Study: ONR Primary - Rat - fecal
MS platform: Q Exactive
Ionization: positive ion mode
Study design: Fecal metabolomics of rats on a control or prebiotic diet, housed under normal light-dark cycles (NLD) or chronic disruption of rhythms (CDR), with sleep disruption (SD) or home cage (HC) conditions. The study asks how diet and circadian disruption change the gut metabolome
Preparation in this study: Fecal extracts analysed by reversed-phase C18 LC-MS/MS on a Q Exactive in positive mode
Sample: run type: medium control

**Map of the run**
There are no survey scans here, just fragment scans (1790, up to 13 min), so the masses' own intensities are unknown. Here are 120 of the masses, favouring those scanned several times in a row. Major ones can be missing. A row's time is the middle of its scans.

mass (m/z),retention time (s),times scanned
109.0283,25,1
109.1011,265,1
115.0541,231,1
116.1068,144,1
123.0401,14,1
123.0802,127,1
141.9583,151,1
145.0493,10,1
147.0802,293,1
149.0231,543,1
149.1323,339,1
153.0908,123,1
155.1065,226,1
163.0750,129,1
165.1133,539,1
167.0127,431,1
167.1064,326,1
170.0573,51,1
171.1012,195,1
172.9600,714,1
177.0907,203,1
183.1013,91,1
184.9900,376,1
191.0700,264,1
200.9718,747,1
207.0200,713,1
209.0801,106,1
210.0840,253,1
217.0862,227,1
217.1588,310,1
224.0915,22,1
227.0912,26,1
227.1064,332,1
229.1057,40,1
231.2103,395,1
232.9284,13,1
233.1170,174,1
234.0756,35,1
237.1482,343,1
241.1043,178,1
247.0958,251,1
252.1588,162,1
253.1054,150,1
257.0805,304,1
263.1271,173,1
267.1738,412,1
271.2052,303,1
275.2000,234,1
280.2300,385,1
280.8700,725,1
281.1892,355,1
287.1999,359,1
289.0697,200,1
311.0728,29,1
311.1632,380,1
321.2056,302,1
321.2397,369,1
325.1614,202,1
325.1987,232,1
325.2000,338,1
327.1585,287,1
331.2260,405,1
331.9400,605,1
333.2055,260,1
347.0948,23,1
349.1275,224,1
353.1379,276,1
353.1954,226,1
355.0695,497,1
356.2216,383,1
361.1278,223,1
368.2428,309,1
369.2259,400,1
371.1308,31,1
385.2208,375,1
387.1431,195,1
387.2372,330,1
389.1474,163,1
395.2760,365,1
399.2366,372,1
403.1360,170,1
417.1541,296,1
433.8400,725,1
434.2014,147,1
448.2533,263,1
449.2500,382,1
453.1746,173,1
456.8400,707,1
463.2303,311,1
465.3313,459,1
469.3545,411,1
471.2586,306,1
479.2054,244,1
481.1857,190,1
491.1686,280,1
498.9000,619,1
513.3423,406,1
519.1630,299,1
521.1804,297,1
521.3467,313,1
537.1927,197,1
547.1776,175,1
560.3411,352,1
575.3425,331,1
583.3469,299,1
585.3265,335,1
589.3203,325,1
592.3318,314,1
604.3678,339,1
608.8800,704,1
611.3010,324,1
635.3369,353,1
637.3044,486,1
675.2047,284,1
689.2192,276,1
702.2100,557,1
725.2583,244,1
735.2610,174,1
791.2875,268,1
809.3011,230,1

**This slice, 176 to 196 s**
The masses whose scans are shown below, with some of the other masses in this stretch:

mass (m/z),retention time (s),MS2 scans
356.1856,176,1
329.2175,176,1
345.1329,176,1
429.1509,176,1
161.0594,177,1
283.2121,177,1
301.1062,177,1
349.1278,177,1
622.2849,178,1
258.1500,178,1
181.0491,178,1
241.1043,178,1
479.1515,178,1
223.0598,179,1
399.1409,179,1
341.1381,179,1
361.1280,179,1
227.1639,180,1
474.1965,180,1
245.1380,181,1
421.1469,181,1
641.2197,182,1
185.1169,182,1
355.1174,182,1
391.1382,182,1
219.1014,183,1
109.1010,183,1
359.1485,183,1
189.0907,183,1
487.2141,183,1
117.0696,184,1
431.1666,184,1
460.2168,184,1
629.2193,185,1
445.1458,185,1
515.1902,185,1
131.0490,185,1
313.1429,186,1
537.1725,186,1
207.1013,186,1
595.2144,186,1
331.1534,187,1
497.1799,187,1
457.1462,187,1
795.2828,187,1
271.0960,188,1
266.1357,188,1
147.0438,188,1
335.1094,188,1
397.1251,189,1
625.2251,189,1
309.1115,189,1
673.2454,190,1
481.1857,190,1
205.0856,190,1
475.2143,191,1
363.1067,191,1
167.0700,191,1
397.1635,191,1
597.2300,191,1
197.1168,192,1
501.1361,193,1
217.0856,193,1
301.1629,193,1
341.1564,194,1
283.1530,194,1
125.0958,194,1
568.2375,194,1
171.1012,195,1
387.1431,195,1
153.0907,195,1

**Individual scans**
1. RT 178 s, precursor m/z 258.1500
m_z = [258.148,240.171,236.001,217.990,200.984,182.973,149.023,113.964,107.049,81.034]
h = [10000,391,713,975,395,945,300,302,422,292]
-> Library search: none. No formula scored well. Fragments with one fitting formula: 107.049 C7H7O+, 81.034 C5H5O+.

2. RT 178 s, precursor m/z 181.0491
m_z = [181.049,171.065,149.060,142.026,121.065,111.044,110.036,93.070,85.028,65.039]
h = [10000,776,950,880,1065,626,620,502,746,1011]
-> Composition C9H9O4+; not identified further.
Peak formulas, by exact mass:
  181.049: C9H9O4+ (precursor)
  142.026: C6H6O4+•
  111.044: C6H7O2+ (C3H2O2 lost)
  110.036: C6H6O2+•
  93.070: C7H9+ (C2O4 lost)
  85.028: C4H5O2+ (C5H4O2 lost)
  65.039: C5H5+

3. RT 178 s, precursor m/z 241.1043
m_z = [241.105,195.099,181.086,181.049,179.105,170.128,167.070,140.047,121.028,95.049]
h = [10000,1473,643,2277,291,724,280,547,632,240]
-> Best ion formula, uncertain: C10H18NaO5+. Another ion of the same compound would help confirm this.
Peak formulas, by exact mass:
  241.105: C10H18NaO5+ (precursor)
  195.099: C9H16NaO3+ (CH2O2 lost)
  181.086: C10H13O3+
  179.105: C9H16NaO2+ (CH2O3 lost)
  167.070: C9H11O3+
  140.047: C7H8O3+•
  121.028: C7H5O2+
  95.049: C6H7O+

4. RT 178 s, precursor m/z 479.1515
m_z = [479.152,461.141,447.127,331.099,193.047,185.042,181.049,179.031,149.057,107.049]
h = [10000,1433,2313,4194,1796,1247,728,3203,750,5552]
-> C21H28NaO11+; most likely C21H28O11 as [M+Na]+. No structure assigned.
Peak formulas, by exact mass:
  479.152: C21H28NaO11+ (precursor)
  461.141: C21H26NaO10+ (H2O lost)
  447.127: C20H24NaO10+ (CH4O lost)
  331.099: C12H20NaO9+
  193.047: C8H10NaO4+
  185.042: C6H10NaO5+
  181.049: C9H9O4+
  179.031: C7H8NaO4+
  149.057: C7H10NaO2+
  107.049: C7H7O+

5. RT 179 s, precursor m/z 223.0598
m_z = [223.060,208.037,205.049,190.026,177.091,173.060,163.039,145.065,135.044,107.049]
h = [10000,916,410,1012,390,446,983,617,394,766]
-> Composition C11H11O5+; not identified further.
Peak formulas, by exact mass:
  223.060: C11H11O5+ (precursor)
  208.037: C10H8O5+•
  205.049: C11H9O4+ (H2O lost)
  190.026: C10H6O4+•
  163.039: C9H7O3+ (C2H4O2 lost)
  145.065: C10H9O+ (CH2O4 lost)
  135.044: C8H7O2+ (C3H4O3 lost)
  107.049: C7H7O+

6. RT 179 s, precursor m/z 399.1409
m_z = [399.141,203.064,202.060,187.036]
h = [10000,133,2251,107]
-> C20H24NaO7+; most likely C20H24O7 as [M+Na]+. No structure assigned.
Candidates for C20H24O7 [M+Na]+, with the chance of each:
  COc1cc(C(O)C(CO)Oc2ccc(C=CCO)cc2OC)ccc1O: 0.39
  none of these: 0.61
Peak formulas, by exact mass:
  399.141: C20H24NaO7+ (precursor)
  202.060: C10H11NaO3+•
  187.036: C9H8NaO3+

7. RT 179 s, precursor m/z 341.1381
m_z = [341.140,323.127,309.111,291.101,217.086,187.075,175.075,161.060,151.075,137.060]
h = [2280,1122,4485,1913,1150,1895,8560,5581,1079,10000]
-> Composition C20H21O5+; not identified further.
Peak formulas, by exact mass:
  341.140: C20H21O5+ (precursor)
  323.127: C20H19O4+ (H2O lost)
  309.111: C19H17O4+ (CH4O lost)
  291.101: C19H15O3+
  217.086: C13H13O3+
  187.075: C12H11O2+
  175.075: C11H11O2+
  161.060: C10H9O2+
  151.075: C9H11O2+
  137.060: C8H9O2+

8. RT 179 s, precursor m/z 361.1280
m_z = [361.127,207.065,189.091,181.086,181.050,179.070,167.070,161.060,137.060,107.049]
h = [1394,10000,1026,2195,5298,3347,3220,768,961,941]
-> Composition C19H21O7+; not identified further.
Peak formulas, by exact mass:
  361.127: C19H21O7+ (precursor)
  207.065: C11H11O4+
  189.091: C12H13O2+
  181.086: C10H13O3+
  181.050: C9H9O4+
  179.070: C10H11O3+
  167.070: C9H11O3+
  161.060: C10H9O2+
  137.060: C8H9O2+
  107.049: C7H7O+

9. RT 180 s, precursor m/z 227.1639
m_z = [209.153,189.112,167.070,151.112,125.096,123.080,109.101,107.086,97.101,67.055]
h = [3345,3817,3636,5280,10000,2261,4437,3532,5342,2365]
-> Composition C13H23O3+; not identified further.
Peak formulas, by exact mass:
  209.153: C13H21O2+ (H2O lost)
  151.112: C10H15O+ (C3H8O2 lost)
  125.096: C8H13O+
  123.080: C8H11O+
  109.101: C8H13+
  107.086: C8H11+
  97.101: C7H13+
  67.055: C5H7+

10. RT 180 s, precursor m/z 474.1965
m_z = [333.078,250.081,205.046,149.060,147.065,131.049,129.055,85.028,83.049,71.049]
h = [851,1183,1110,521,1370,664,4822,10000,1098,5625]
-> Appears at about the same time as scan 4, and together they fit one molecule, C21H28O11, as [M+Na]+ there and [M+NH4]+ here. So this ion is probably C21H32NO11+.
Peak formulas, by exact mass:
  149.060: C9H9O2+
  147.065: C6H11O4+
  131.049: C9H7O+
  129.055: C6H9O3+
  85.028: C4H5O2+
  83.049: C5H7O+
  71.049: C4H7O+

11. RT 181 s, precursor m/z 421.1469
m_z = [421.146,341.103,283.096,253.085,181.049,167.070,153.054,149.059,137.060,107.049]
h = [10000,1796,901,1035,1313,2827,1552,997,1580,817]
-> Best ion formula, uncertain: C19H26NaO9+. Another ion of the same compound would help confirm this.
Peak formulas, by exact mass:
  421.146: C19H26NaO9+ (precursor)
  283.096: C17H15O4+
  253.085: C16H13O3+
  181.049: C9H9O4+
  167.070: C9H11O3+
  153.054: C8H9O3+
  149.059: C9H9O2+
  137.060: C8H9O2+
  107.049: C7H7O+

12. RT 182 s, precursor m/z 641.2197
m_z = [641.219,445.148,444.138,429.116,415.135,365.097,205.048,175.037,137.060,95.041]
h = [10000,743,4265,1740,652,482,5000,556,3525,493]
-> C31H38NaO13+; most likely C31H38O13 as [M+Na]+. No structure assigned.
Peak formulas, by exact mass:
  641.219: C31H38NaO13+ (precursor)
  444.138: C21H25NaO9+•
  429.116: C20H22NaO9+
  415.135: C20H24NaO8+
  205.048: C9H10NaO4+
  175.037: C8H8NaO3+
  137.060: C8H9O2+

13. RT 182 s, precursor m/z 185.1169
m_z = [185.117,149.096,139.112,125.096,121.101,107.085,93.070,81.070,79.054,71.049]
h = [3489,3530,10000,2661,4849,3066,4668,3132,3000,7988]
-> Composition C10H17O3+; not identified further.
Peak formulas, by exact mass:
  185.117: C10H17O3+ (precursor)
  149.096: C10H13O+ (2 H2O lost)
  139.112: C9H15O+ (CH2O2 lost)
  125.096: C8H13O+ (C2H4O2 lost)
  121.101: C9H13+ (CH2O2 + H2O lost)
  107.085: C8H11+ (C2H6O3 lost)
  93.070: C7H9+ (C3H8O3 lost)
  81.070: C6H9+
  79.054: C6H7+
  71.049: C4H7O+

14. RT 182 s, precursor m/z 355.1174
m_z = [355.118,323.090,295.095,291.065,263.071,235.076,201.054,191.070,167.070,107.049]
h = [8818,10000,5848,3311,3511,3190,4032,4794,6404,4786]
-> Composition C20H19O6+; not identified further.
Peak formulas, by exact mass:
  355.118: C20H19O6+ (precursor)
  323.090: C19H15O5+ (CH4O lost)
  291.065: C18H11O4+
  263.071: C17H11O3+ (C3H8O3 lost)
  235.076: C16H11O2+
  201.054: C12H9O3+
  191.070: C11H11O3+
  167.070: C9H11O3+
  107.049: C7H7O+

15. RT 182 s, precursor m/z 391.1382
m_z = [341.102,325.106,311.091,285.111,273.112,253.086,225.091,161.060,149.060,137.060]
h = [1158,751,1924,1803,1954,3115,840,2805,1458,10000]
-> C20H23O8+; most likely C20H22O8 as [M+H]+. No structure assigned.
Candidates for C20H22O8 [M+H]+, with the chance of each:
  COc1cc(C2Oc3c(OC)cc(C(=O)C(O)CO)cc3C2CO)ccc1O: 0.14
  none of these: 0.86
Peak formulas, by exact mass:
  341.102: C19H17O6+
  325.106: C19H17O5+
  311.091: C18H15O5+
  285.111: C17H17O4+
  273.112: C16H17O4+
  253.086: C16H13O3+
  225.091: C15H13O2+
  161.060: C10H9O2+
  149.060: C9H9O2+
  137.060: C8H9O2+

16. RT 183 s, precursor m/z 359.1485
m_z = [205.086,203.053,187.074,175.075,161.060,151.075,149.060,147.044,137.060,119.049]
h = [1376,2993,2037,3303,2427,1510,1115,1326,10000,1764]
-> [M+H-H2O]+ of C20H24O7; best candidate, uncertain: COc1cc(C(O)C(CO)Oc2ccc(C=CCO)cc2OC)ccc1O.
Candidates for C20H24O7 [M+H-H2O]+, with the chance of each:
  COc1cc(C(O)C(CO)Oc2ccc(C=CCO)cc2OC)ccc1O: 0.57
  none of these: 0.43
Peak formulas, by exact mass:
  205.086: C12H13O3+
  187.074: C12H11O2+
  175.075: C11H11O2+
  161.060: C10H9O2+
  151.075: C9H11O2+
  149.060: C9H9O2+
  147.044: C9H7O2+
  137.060: C8H9O2+
  119.049: C8H7O+

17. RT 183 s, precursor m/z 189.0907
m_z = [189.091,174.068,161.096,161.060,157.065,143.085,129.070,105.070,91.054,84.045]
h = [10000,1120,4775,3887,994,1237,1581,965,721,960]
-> Composition C12H13O2+; not identified further.
Peak formulas, by exact mass:
  189.091: C12H13O2+ (precursor)
  174.068: C11H10O2+•
  161.096: C11H13O+ (CO lost)
  161.060: C10H9O2+ (C2H4 lost)
  157.065: C11H9O+ (CH4O lost)
  143.085: C11H11+ (CH2O2 lost)
  129.070: C10H9+ (C2H4O2 lost)
  105.070: C8H9+ (C4H4O2 lost)
  91.054: C7H7+ (C5H6O2 lost)

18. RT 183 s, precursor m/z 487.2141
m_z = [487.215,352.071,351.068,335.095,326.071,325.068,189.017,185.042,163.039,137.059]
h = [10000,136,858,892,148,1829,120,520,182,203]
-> C21H36NaO11+; most likely C21H36O11 as [M+Na]+. No structure assigned.

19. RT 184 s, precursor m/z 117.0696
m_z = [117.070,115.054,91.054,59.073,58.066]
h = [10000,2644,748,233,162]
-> Composition C9H9+; not identified further.

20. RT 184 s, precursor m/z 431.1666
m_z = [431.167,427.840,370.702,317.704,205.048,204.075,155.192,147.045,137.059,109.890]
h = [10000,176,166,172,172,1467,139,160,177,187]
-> Composition C21H28NaO8+; not identified further.
Peak formulas, by exact mass:
  431.167: C21H28NaO8+ (precursor)
  205.048: C9H10NaO4+
  204.075: C10H13NaO3+•
  147.045: C9H7O2+
  137.059: C8H9O2+

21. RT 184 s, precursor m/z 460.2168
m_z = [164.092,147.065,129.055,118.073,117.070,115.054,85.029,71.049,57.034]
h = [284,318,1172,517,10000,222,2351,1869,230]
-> Tentatively CC1OC(OCC2OC(OCC=Cc3ccccc3)C(O)C(O)C2O)C(O)C(O)C1O or a related isomer (C21H30O10, [M+NH4]+). Class: Fatty Acyls.
Candidates for C21H30O10 [M+NH4]+, with the chance of each:
  CC1OC(OCC2OC(OCC=Cc3ccccc3)C(O)C(O)C2O)C(O)C(O)C1O: 0.33
  none of these: 0.67
Peak formulas, by exact mass:
  129.055: C6H9O3+
  117.070: C9H9+
  85.029: C4H5O2+
  71.049: C4H7O+

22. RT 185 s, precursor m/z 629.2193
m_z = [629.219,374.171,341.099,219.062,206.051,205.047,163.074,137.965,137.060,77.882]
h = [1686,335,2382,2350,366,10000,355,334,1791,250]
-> C30H38NaO13+; most likely C30H38O13 as [M+Na]+. No structure assigned.
Peak formulas, by exact mass:
  629.219: C30H38NaO13+ (precursor)
  341.099: C17H18NaO6+
  219.062: C10H12NaO4+
  205.047: C9H10NaO4+
  137.060: C8H9O2+

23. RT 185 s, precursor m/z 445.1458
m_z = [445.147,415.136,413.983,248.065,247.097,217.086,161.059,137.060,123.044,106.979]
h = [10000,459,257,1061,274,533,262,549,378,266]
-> Best ion formula, uncertain: C21H26NaO9+.
Peak formulas, by exact mass:
  445.147: C21H26NaO9+ (precursor)
  415.136: C20H24NaO8+ (CH2O lost)
  248.065: C11H13NaO5+•
  247.097: C14H15O4+
  217.086: C13H13O3+
  161.059: C10H9O2+
  137.060: C8H9O2+
  123.044: C7H7O2+

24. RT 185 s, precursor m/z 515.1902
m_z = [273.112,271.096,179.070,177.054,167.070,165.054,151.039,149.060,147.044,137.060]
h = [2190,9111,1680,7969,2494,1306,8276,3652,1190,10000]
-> C27H31O10+; most likely C27H30O10 as [M+H]+. No structure assigned.
Candidates for C27H30O10 [M+H]+, with the chance of each:
  COc1cc(C(CO)C(=O)c2ccc(OC(CO)C(O)c3ccc(O)c(OC)c3)c(OC)c2)ccc1O: 0.34
  none of these: 0.66
Peak formulas, by exact mass:
  273.112: C16H17O4+
  271.096: C16H15O4+
  179.070: C10H11O3+
  177.054: C10H9O3+
  167.070: C9H11O3+
  165.054: C9H9O3+
  151.039: C8H7O3+
  149.060: C9H9O2+
  147.044: C9H7O2+
  137.060: C8H9O2+

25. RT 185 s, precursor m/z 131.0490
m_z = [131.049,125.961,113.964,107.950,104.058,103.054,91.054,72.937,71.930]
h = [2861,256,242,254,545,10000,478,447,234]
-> Composition C9H7O+; not identified further.
Peak formulas, by exact mass:
  131.049: C9H7O+ (precursor)
  103.054: C8H7+ (CO lost)

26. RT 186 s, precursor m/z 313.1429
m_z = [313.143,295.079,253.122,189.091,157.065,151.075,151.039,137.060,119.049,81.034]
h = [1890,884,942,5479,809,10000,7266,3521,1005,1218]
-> Composition C19H21O4+; not identified further.
Peak formulas, by exact mass:
  313.143: C19H21O4+ (precursor)
  253.122: C17H17O2+ (C2H4O2 lost)
  189.091: C12H13O2+
  157.065: C11H9O+
  151.075: C9H11O2+
  151.039: C8H7O3+
  137.060: C8H9O2+
  119.049: C8H7O+
  81.034: C5H5O+

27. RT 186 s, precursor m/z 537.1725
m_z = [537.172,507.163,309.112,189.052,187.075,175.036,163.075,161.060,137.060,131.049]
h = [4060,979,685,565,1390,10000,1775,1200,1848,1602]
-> Appears at about the same time as scan 24, and together they fit one molecule, C27H30O10, as [M+H]+ there and [M+Na]+ here. The ion is then C27H30NaO10+.
Candidates for C27H30O10 [M+Na]+, with the chance of each:
  COc1cc(C(CO)C(=O)c2ccc(OC(CO)C(O)c3ccc(O)c(OC)c3)c(OC)c2)ccc1O: 0.42
  none of these: 0.58
Peak formulas, by exact mass:
  537.172: C27H30NaO10+ (precursor)
  507.163: C26H28NaO9+ (CH2O lost)
  309.112: C19H17O4+
  189.052: C9H10NaO3+
  187.075: C12H11O2+
  175.036: C8H8NaO3+
  163.075: C10H11O2+
  161.060: C10H9O2+
  137.060: C8H9O2+
  131.049: C9H7O+

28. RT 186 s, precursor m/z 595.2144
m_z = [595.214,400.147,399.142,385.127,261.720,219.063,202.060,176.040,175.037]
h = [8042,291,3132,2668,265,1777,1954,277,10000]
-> C30H36NaO11+; most likely C30H36O11 as [M+Na]+. No structure assigned.
Candidates for C30H36O11 [M+Na]+, with the chance of each:
  COc1cc(C(O)C(CO)Oc2ccc(C(O)C(CO)Oc3ccc(C=CCO)cc3OC)cc2OC)ccc1O (in silico): 0.13
  COc1cc(C(O)C(CO)Oc2c(OC)cc(C3Oc4c(O)cc(CCCO)cc4C3CO)cc2OC)ccc1O (in silico): 0.06
  COc1cc(C(O)C(CO)Oc2ccc(C3OC(c4ccc(O)c(OC)c4)C(CO)C3CO)cc2OC)ccc1O: 0.03
  COc1ccc(C(O)C(CO)Oc2c(OC)cc(C3Oc4c(O)cc(CCCO)cc4C3CO)cc2OC)cc1O: 0.03
  none of these: 0.75
Peak formulas, by exact mass:
  595.214: C30H36NaO11+ (precursor)
  399.142: C20H24NaO7+
  385.127: C21H21O7+
  219.063: C10H12NaO4+
  202.060: C10H11NaO3+•
  175.037: C8H8NaO3+

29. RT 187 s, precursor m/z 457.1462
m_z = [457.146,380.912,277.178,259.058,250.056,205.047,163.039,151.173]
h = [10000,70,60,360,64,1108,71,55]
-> Best ion formula, uncertain: C22H26NaO9+.
Peak formulas, by exact mass:
  457.146: C22H26NaO9+ (precursor)
  259.058: C12H12NaO5+
  205.047: C9H10NaO4+
  163.039: C9H7O3+

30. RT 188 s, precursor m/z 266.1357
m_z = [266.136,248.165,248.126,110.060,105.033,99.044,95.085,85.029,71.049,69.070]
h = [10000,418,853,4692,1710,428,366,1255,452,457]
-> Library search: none. Ranked ion formulas (unconfirmed): C12H21NNaO4+, score 0.37. Mass differences fit H2O to 248.126. Fragments with one fitting formula: 110.060 C6H8NO+, 99.044 C5H7O2+, 95.085 C7H11+, 85.029 C4H5O2+, 71.049 C4H7O+, 69.070 C5H9+.

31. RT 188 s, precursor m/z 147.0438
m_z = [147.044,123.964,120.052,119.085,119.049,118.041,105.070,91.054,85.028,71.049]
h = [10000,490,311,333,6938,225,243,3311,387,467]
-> Composition C9H7O2+; not identified further.
Peak formulas, by exact mass:
  147.044: C9H7O2+ (precursor)
  119.049: C8H7O+ (CO lost)
  91.054: C7H7+ (C2O2 lost)

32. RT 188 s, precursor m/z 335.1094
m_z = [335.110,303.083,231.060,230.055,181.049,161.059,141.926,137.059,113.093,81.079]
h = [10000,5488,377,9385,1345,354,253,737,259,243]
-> Best ion formula, uncertain: C15H20NaO7+.
Peak formulas, by exact mass:
  335.110: C15H20NaO7+ (precursor)
  303.083: C14H16NaO6+ (CH4O lost)
  230.055: C11H11NaO4+•
  181.049: C9H9O4+
  137.059: C8H9O2+

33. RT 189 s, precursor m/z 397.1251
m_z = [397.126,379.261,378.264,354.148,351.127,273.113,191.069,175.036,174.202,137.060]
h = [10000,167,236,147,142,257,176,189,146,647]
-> C20H22NaO7+; most likely C20H22O7 as [M+Na]+. No structure assigned.

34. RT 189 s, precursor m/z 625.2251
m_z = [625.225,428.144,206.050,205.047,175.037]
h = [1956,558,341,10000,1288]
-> C31H38NaO12+; most likely C31H38O12 as [M+Na]+. No structure assigned. A better scan would help confirm this.
Peak formulas, by exact mass:
  625.225: C31H38NaO12+ (precursor)
  205.047: C9H10NaO4+
  175.037: C8H8NaO3+

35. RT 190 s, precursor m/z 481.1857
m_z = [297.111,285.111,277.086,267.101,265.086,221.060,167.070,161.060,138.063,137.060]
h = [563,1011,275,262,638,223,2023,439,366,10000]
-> Best ion formula, uncertain: C27H29O8+.
Peak formulas, by exact mass:
  265.086: C17H13O3+
  167.070: C9H11O3+
  161.060: C10H9O2+
  137.060: C8H9O2+

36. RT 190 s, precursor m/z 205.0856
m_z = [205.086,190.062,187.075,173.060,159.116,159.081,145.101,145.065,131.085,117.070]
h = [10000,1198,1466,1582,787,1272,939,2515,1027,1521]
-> Composition C12H13O3+; not identified further.
Peak formulas, by exact mass:
  205.086: C12H13O3+ (precursor)
  190.062: C11H10O3+•
  187.075: C12H11O2+ (H2O lost)
  173.060: C11H9O2+ (CH4O lost)
  159.081: C11H11O+ (CH2O2 lost)
  145.065: C10H9O+ (C2H4O2 lost)
  131.085: C10H11+ (C2H2O3 lost)
  117.070: C9H9+ (C3H4O3 lost)

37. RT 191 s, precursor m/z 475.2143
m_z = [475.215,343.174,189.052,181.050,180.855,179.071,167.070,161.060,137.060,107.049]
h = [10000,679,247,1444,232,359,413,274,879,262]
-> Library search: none. No formula scored well. Mass differences fit C5H8O4 to 343.174. Fragments with one fitting formula: 137.060 C8H9O2+, 107.049 C7H7O+.

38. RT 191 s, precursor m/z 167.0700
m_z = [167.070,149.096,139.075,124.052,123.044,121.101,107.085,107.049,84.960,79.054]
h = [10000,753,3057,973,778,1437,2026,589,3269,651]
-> C9H11O3+; most likely C9H10O3 as [M+H]+. No structure assigned.
Peak formulas, by exact mass:
  167.070: C9H11O3+ (precursor)
  139.075: C8H11O2+ (CO lost)
  124.052: C7H8O2+•
  123.044: C7H7O2+ (C2H4O lost)
  107.049: C7H7O+ (C2H4O2 lost)
  79.054: C6H7+ (C3H4O3 lost)

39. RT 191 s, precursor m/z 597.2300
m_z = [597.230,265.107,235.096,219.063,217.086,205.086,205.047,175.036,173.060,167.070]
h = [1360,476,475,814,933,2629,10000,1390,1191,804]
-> C30H38NaO11+; most likely C30H38O11 as [M+Na]+. No structure assigned. Class: Dibenzylbutane lignans.
Peak formulas, by exact mass:
  597.230: C30H38NaO11+ (precursor)
  265.107: C14H17O5+
  235.096: C13H15O4+
  219.063: C10H12NaO4+
  217.086: C13H13O3+
  205.086: C12H13O3+
  205.047: C9H10NaO4+
  175.036: C8H8NaO3+
  173.060: C11H9O2+
  167.070: C9H11O3+

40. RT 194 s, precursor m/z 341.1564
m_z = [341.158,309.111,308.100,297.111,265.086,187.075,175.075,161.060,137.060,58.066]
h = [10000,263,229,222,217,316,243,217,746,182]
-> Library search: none. No formula scored well. Fragments with one fitting formula: 58.066 C3H8N+.

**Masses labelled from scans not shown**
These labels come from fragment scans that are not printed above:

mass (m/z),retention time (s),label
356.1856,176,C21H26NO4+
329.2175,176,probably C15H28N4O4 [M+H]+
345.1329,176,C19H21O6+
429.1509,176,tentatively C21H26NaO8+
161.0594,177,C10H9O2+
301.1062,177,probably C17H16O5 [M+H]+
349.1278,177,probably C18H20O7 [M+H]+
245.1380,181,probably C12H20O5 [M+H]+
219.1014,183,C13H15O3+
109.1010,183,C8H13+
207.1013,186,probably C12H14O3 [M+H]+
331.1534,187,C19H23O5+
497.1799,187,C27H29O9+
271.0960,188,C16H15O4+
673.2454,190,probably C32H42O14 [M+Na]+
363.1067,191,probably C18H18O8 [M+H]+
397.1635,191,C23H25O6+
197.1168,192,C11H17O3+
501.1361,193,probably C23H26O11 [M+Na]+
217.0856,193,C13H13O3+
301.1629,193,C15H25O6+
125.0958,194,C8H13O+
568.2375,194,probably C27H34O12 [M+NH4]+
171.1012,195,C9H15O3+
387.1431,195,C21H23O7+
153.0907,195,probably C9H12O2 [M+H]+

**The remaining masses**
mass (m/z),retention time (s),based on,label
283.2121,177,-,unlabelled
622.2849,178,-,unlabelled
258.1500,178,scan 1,unlabelled
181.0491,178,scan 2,C9H9O4+
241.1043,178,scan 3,tentatively C10H18NaO5+
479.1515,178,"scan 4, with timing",probably [M+Na]+ of the molecule that gives 474.1965 (C21H28O11)
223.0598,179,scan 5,C11H11O5+
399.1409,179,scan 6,probably C20H24O7 [M+Na]+
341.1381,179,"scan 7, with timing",probably [M+H-2H2O]+ of the molecule that gives 359.1485 (tentatively COc1cc(C(O)C(CO)Oc2ccc(C=CCO)cc2OC)ccc1O)
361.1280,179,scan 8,C19H21O7+
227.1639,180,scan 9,C13H23O3+
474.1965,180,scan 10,probably C21H28O11 [M+NH4]+
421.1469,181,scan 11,tentatively C19H26NaO9+
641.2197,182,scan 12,probably C31H38O13 [M+Na]+
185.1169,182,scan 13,C10H17O3+
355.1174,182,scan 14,C20H19O6+
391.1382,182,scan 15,probably C20H22O8 [M+H]+
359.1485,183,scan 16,"tentatively COc1cc(C(O)C(CO)Oc2ccc(C=CCO)cc2OC)ccc1O, C20H24O7 [M+H-H2O]+"
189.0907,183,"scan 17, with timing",probably [M+H-H2O]+ of the molecule that gives 207.1013 (C12H14O3)
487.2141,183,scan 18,probably C21H36O11 [M+Na]+
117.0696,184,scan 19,probably C9H9+
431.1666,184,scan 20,C21H28NaO8+
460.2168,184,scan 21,"tentatively CC1OC(OCC2OC(OCC=Cc3ccccc3)C(O)C(O)C2O)C(O)C(O)C1O or an isomer, C21H30O10 [M+NH4]+"
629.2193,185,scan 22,probably C30H38O13 [M+Na]+
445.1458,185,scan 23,tentatively C21H26NaO9+
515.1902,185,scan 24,probably C27H30O10 [M+H]+
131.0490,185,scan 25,C9H7O+
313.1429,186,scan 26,C19H21O4+
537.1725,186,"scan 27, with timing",probably [M+Na]+ of the molecule that gives 515.1902 (C27H30O10)
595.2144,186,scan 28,probably C30H36O11 [M+Na]+
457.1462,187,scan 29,tentatively C22H26NaO9+
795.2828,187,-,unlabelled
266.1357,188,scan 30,unlabelled
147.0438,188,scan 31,C9H7O2+
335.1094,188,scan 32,tentatively C15H20NaO7+
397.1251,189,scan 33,probably C20H22O7 [M+Na]+
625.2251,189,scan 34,probably C31H38O12 [M+Na]+
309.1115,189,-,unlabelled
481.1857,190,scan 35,tentatively C27H29O8+
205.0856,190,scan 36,C12H13O3+
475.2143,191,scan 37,unlabelled
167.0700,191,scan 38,probably C9H10O3 [M+H]+
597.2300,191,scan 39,probably C30H38O11 [M+Na]+
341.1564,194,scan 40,unlabelled
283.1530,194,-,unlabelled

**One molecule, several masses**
- At 180 s, 2 masses probably come from one molecule, C21H28O11: 474.1965 [M+NH4]+ and 479.1515 [M+Na]+.
- At 183 s, 2 masses probably come from one molecule, tentatively COc1cc(C(O)C(CO)Oc2ccc(C=CCO)cc2OC)ccc1O (C20H24O7): 359.1485 [M+H-H2O]+ and 341.1381 [M+H-2H2O]+.
- At 185 s, 2 masses probably come from one molecule, C27H30O10: 515.1902 [M+H]+ and 537.1725 [M+Na]+.
- At 186 s, 2 masses probably come from one molecule, C12H14O3: 207.1013 [M+H]+ and 189.0907 [M+H-H2O]+.